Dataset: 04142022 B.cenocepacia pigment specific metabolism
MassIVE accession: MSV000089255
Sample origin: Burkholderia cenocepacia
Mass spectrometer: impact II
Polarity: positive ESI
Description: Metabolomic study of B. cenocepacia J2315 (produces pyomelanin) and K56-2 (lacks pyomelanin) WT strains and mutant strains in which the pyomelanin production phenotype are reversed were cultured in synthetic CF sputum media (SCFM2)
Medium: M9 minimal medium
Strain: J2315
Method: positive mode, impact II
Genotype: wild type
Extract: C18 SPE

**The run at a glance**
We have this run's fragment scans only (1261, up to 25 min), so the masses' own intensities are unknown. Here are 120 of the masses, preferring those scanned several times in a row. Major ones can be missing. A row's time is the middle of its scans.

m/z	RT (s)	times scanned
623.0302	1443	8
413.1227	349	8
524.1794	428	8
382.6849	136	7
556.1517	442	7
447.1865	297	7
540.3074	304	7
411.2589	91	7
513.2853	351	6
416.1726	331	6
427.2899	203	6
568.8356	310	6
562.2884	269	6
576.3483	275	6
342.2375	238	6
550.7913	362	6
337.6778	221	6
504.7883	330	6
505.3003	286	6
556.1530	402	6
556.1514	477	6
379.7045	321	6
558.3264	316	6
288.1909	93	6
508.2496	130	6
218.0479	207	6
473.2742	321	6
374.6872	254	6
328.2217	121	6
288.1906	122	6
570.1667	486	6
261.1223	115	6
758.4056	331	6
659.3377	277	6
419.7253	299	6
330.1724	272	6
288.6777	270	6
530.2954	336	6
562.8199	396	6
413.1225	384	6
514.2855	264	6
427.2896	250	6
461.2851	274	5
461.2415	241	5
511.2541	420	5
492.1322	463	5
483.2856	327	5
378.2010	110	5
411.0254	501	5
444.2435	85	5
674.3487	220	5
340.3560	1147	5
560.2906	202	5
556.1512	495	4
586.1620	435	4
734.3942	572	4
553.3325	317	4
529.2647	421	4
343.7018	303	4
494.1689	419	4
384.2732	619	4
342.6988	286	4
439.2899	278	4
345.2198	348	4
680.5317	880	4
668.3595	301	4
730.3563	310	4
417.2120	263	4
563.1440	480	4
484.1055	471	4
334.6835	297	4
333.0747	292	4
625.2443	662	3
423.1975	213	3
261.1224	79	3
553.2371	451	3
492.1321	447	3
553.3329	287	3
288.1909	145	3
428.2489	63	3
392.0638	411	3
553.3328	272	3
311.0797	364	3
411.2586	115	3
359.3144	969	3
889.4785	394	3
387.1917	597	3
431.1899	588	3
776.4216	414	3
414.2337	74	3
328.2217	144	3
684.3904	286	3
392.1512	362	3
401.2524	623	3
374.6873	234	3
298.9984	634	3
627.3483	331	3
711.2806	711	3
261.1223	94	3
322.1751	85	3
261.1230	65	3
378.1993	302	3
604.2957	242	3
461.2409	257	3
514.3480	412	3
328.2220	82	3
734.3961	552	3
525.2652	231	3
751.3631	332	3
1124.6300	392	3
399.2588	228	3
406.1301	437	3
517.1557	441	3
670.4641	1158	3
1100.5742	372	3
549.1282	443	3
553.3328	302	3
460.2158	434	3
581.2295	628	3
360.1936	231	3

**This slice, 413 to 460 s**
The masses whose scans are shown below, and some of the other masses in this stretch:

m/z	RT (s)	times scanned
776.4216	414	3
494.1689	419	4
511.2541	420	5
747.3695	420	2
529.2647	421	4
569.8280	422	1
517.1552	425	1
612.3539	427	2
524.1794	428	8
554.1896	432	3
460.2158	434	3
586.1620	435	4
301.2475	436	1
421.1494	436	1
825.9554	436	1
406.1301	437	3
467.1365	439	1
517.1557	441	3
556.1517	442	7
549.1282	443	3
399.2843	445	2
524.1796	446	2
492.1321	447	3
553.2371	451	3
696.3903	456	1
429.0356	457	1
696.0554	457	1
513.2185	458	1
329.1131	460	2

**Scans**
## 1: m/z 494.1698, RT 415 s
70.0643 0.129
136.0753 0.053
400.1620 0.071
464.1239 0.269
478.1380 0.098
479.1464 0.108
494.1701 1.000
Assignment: Ranked ion formulas (unconfirmed): C24H29N3NaO5S+ 0.20. Low-mass fragments fit 136.0753 C8H10NO+, 70.0643 C4H8N+. Commonly read as 136.0753 (tyrosine immonium), 70.0643 (proline immonium), though other structures fit.

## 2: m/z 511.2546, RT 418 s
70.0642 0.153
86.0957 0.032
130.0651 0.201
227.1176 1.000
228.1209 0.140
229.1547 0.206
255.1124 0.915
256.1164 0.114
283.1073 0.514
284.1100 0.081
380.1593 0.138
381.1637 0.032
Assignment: Ion C27H35N4O6+, likely [M+H]+ of C27H34N4O6; structure open. Estimated probability 0.97.

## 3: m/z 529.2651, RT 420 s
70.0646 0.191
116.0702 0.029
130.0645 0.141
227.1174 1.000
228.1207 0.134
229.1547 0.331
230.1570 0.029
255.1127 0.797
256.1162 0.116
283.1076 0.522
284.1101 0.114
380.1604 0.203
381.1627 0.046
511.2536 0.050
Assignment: Best ion formula, uncertain: C27H37N4O7+. This ion alone may not settle the call.

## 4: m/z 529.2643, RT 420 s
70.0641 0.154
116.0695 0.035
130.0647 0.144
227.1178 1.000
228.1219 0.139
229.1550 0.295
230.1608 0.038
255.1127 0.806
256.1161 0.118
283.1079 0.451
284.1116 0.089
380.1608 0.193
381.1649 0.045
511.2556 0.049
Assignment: Best ion formula, uncertain: C27H37N4O7+. This ion alone may not settle the call.

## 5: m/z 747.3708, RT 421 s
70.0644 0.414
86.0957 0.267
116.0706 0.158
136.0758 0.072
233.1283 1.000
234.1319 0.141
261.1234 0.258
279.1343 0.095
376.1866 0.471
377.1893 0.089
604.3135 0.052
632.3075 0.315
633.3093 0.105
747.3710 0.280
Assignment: Ion C39H51N6O9+, likely [M+H]+ of C39H50N6O9; structure open. Estimated probability 0.99. Likely class: Polypeptides.
Ranked candidates for C39H50N6O9 [M+H]+:
16% CC(C)CC(NC(=O)C(Cc1ccccc1)NC(=O)C1CCC(=O)N1)C(=O)N1CCCC1C(=O)NC(Cc1ccc(O)cc1)C(=O)N1CCCC1C(=O)O (in silico)
84% other

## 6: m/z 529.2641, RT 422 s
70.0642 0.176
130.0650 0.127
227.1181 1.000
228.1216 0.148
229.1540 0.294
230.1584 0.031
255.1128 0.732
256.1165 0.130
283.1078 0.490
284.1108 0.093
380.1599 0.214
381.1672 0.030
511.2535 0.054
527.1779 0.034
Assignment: Best ion formula, uncertain: C27H37N4O7+. This ion alone may not settle the call.

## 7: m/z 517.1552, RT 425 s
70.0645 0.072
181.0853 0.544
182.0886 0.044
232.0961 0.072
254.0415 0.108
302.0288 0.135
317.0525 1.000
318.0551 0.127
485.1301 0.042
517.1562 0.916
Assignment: Ion C24H29N4O5S2+, likely [M+H]+ of C24H28N4O5S2; structure open. Estimated probability 0.70.

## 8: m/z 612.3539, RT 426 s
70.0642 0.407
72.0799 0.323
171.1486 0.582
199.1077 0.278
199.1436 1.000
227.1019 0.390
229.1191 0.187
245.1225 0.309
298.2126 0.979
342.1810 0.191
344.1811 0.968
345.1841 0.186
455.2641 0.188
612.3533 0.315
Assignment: Low-mass fragments fit 171.1486 C9H19N2O+, 72.0799 C4H10N+, 70.0642 C4H8N+. Commonly read as 70.0642 (proline immonium), though other structures fit.

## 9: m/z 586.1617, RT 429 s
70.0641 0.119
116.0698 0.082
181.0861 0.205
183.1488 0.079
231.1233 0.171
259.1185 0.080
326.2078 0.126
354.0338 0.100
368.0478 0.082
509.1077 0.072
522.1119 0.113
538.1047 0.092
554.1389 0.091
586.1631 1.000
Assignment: Low-mass fragments fit 116.0698 C5H10NO2+, 70.0641 C4H8N+. Commonly read as 70.0641 (proline immonium), though other structures fit.

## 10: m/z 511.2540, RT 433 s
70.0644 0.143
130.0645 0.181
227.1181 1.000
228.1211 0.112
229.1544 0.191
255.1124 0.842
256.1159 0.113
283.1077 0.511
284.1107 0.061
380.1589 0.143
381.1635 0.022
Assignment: Fragment formulas: 380.1589 C21H22N3O4+, 255.1124 C15H15N2O2+, 229.1544 C11H21N2O3+, 130.0645 C9H8N+, 70.0644 C4H8N+. Ion C27H35N4O6+, likely [M+H]+ of C27H34N4O6; structure open.

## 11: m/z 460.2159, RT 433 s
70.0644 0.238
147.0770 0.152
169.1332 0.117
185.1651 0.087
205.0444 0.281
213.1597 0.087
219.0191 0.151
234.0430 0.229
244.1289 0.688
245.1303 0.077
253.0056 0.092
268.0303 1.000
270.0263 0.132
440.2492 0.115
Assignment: Low-mass fragments fit 169.1332 C9H17N2O+, 70.0644 C4H8N+. Commonly read as 70.0644 (proline immonium), though other structures fit.

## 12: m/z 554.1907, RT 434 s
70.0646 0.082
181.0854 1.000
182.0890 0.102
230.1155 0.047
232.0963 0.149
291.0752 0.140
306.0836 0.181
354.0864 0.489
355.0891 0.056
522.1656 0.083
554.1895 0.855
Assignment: Ranked ion formulas (unconfirmed): C26H33N3NaO7S+ 0.34. Low-mass fragments fit 70.0646 C4H8N+.

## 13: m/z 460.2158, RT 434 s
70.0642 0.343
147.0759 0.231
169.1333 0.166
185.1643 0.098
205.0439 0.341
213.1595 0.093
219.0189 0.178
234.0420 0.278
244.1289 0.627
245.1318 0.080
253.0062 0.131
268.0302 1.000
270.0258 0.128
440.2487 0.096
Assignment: Low-mass fragments fit 169.1333 C9H17N2O+, 147.0759 C5H11N2O3+, 70.0642 C4H8N+. Commonly read as 70.0642 (proline immonium), though other structures fit.

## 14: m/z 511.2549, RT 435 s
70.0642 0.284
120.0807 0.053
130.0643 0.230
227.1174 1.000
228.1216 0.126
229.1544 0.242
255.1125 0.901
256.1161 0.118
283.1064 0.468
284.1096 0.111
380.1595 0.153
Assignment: Ion C27H35N4O6+, likely [M+H]+ of C27H34N4O6; structure open. Estimated probability 0.97.

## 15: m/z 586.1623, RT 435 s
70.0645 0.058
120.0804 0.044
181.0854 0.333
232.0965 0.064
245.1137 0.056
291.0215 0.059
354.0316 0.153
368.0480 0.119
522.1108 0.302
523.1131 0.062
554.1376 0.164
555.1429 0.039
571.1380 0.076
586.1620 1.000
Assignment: Low-mass fragments fit 120.0804 C8H10N+, 70.0645 C4H8N+. Commonly read as 70.0645 (proline immonium), though other structures fit.

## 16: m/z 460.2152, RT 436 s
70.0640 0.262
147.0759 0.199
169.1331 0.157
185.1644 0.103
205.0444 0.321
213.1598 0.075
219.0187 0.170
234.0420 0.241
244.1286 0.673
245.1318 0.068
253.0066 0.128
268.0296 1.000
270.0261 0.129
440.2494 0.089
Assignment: Low-mass fragments fit 169.1331 C9H17N2O+, 147.0759 C5H11N2O3+.

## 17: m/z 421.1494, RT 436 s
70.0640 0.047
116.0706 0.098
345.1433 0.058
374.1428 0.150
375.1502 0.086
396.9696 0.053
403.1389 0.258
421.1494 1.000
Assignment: Ranked ion formulas (unconfirmed): C20H23F2N4O2S+ 0.28. Mass differences fit H2O to 403.1389. Low-mass fragments fit 116.0706 C5H10NO2+.

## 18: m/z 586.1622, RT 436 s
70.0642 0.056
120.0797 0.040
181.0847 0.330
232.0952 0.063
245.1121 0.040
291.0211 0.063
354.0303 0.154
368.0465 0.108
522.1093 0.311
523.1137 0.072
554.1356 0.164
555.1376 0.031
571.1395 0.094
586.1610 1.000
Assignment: Ranked ion formulas (unconfirmed): C31H28N3O7S+ 0.09. Mass differences fit CH4O to 554.1356. Low-mass fragments fit 120.0797 C8H10N+, 70.0642 C4H8N+. Commonly read as 70.0642 (proline immonium), though other structures fit.

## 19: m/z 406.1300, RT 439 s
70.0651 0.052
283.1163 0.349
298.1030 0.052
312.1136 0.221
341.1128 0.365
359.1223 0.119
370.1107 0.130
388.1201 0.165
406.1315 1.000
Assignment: Mass differences fit H2O to 388.1201. Low-mass fragments fit 70.0651 C4H8N+.

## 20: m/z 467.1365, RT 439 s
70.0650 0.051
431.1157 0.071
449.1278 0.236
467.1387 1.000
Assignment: Best ion formula, uncertain: C23H23N4O5S+.

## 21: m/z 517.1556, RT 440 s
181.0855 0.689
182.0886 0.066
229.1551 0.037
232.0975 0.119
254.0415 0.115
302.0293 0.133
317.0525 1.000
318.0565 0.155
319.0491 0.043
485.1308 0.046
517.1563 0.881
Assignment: Fragments: 485.1308 C23H25N4O4S2+, 302.0293 C15H12NO2S2+, 181.0855 C10H13O3+. Ion C24H29N4O5S2+, likely [M+H]+ of C24H28N4O5S2; structure open. Estimated probability 0.70.

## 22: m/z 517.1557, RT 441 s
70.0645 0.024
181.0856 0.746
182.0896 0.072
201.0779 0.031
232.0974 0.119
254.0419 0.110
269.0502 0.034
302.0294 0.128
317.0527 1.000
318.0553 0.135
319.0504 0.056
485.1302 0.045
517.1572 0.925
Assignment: Ion C24H29N4O5S2+, likely [M+H]+ of C24H28N4O5S2; structure open. Estimated probability 0.70.

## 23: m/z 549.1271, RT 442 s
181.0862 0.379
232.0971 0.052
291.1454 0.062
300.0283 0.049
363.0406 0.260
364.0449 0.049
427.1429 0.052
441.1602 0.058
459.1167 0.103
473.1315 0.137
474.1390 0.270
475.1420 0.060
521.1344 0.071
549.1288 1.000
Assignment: Not annotated.

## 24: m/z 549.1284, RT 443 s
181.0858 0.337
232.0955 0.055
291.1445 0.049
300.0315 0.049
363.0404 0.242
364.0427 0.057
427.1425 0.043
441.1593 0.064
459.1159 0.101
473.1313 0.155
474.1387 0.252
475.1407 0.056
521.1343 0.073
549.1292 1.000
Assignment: Fragment formulas: 521.1343 C17H20F3N8O8+, 427.1425 C16H18F3N8O3+. Level 4: C18H19F3N8O9 | [M+H]+.

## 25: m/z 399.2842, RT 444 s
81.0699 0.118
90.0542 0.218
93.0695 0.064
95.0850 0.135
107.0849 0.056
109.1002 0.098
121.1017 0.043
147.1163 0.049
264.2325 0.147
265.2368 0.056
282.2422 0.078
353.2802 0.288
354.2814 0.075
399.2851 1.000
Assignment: Assigned product ions: 95.0850 C7H11+, 90.0542 C3H8NO2+. Ion C21H39N2O5+, likely [M+H]+ of C21H38N2O5; structure open. Estimated probability 0.76. Likely class: Carboxylic acids and derivatives.

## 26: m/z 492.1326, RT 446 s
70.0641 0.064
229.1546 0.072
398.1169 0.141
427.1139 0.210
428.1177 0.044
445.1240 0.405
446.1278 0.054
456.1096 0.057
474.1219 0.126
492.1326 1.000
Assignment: Mass differences fit H2O to 474.1219. Low-mass fragments fit 70.0641 C4H8N+. Commonly read as 70.0641 (proline immonium), though other structures fit.

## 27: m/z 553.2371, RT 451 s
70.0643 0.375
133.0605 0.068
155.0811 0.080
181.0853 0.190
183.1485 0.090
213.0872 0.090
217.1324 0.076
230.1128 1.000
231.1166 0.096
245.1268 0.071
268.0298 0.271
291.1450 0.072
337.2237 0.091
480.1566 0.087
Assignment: Ranked ion formulas (unconfirmed): C26H37N2O11+ 0.22. Low-mass fragments fit 155.0811 C7H11N2O2+, 70.0643 C4H8N+. Commonly read as 70.0643 (proline immonium), though other structures fit.

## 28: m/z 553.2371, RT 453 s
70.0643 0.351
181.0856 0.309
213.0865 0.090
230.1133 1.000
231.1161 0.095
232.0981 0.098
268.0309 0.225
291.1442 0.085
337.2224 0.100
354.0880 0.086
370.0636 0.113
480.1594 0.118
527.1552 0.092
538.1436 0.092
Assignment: Low-mass fragments fit 70.0643 C4H8N+. Commonly read as 70.0643 (proline immonium), though other structures fit.

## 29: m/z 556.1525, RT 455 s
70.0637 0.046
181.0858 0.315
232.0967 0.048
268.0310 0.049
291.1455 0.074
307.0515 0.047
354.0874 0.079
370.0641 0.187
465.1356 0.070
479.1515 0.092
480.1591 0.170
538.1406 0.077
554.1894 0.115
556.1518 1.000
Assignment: Mass differences fit H2O to 538.1406.

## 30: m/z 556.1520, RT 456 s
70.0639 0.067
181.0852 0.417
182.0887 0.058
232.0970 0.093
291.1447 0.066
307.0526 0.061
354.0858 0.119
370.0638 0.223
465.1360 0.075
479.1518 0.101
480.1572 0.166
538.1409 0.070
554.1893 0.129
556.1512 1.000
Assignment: Mass differences fit H2O to 538.1409.

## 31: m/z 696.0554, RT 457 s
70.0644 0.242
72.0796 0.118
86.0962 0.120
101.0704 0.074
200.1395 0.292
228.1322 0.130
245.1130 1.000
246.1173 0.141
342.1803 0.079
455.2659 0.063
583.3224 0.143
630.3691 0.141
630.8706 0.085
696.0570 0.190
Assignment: Low-mass fragments fit 101.0704 C4H9N2O+, 86.0962 C5H12N+, 70.0644 C4H8N+. Commonly read as 70.0644 (proline immonium), though other structures fit.

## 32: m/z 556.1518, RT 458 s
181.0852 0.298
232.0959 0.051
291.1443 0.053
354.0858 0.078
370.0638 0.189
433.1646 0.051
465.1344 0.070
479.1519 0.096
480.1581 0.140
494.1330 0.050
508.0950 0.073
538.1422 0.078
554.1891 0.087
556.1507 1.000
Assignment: Ranked ion formulas (unconfirmed): C30H26N3O6S+ 0.41. Mass differences fit H2O to 538.1422.

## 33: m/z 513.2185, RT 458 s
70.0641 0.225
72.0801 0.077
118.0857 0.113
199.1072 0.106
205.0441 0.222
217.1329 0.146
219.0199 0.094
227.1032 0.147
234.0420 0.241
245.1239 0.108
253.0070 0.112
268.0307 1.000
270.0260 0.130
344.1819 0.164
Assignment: Ranked ion formulas (unconfirmed): C25H34N2NaO8+ 0.34. Low-mass fragments fit 118.0857 C5H12NO2+, 72.0801 C4H10N+, 70.0641 C4H8N+. Commonly read as 70.0641 (proline immonium), though other structures fit.

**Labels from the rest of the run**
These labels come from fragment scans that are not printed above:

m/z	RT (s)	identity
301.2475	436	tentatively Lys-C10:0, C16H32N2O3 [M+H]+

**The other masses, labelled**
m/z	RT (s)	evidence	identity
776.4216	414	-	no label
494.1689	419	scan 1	no label
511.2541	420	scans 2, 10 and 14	probably C27H34N4O6 [M+H]+
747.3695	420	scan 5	probably C39H50N6O9 [M+H]+
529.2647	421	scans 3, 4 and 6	tentatively C27H37N4O7+
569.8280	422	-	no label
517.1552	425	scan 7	probably C24H28N4O5S2 [M+H]+
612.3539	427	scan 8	no label
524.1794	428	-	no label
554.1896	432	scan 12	no label
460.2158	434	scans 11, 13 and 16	no label
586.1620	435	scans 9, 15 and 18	no label
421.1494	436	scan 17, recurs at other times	no label (perhaps background, or a peak's tail)
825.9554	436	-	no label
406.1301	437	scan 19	no label
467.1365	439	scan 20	tentatively C23H23N4O5S+
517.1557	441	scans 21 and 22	probably C24H28N4O5S2 [M+H]+
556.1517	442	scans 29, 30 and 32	no label
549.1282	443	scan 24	probably C18H19F3N8O9 [M+H]+
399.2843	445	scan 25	probably C21H38N2O5 [M+H]+
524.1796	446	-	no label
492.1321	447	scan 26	no label
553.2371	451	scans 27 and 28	no label
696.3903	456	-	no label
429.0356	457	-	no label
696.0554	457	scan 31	no label
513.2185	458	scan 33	no label
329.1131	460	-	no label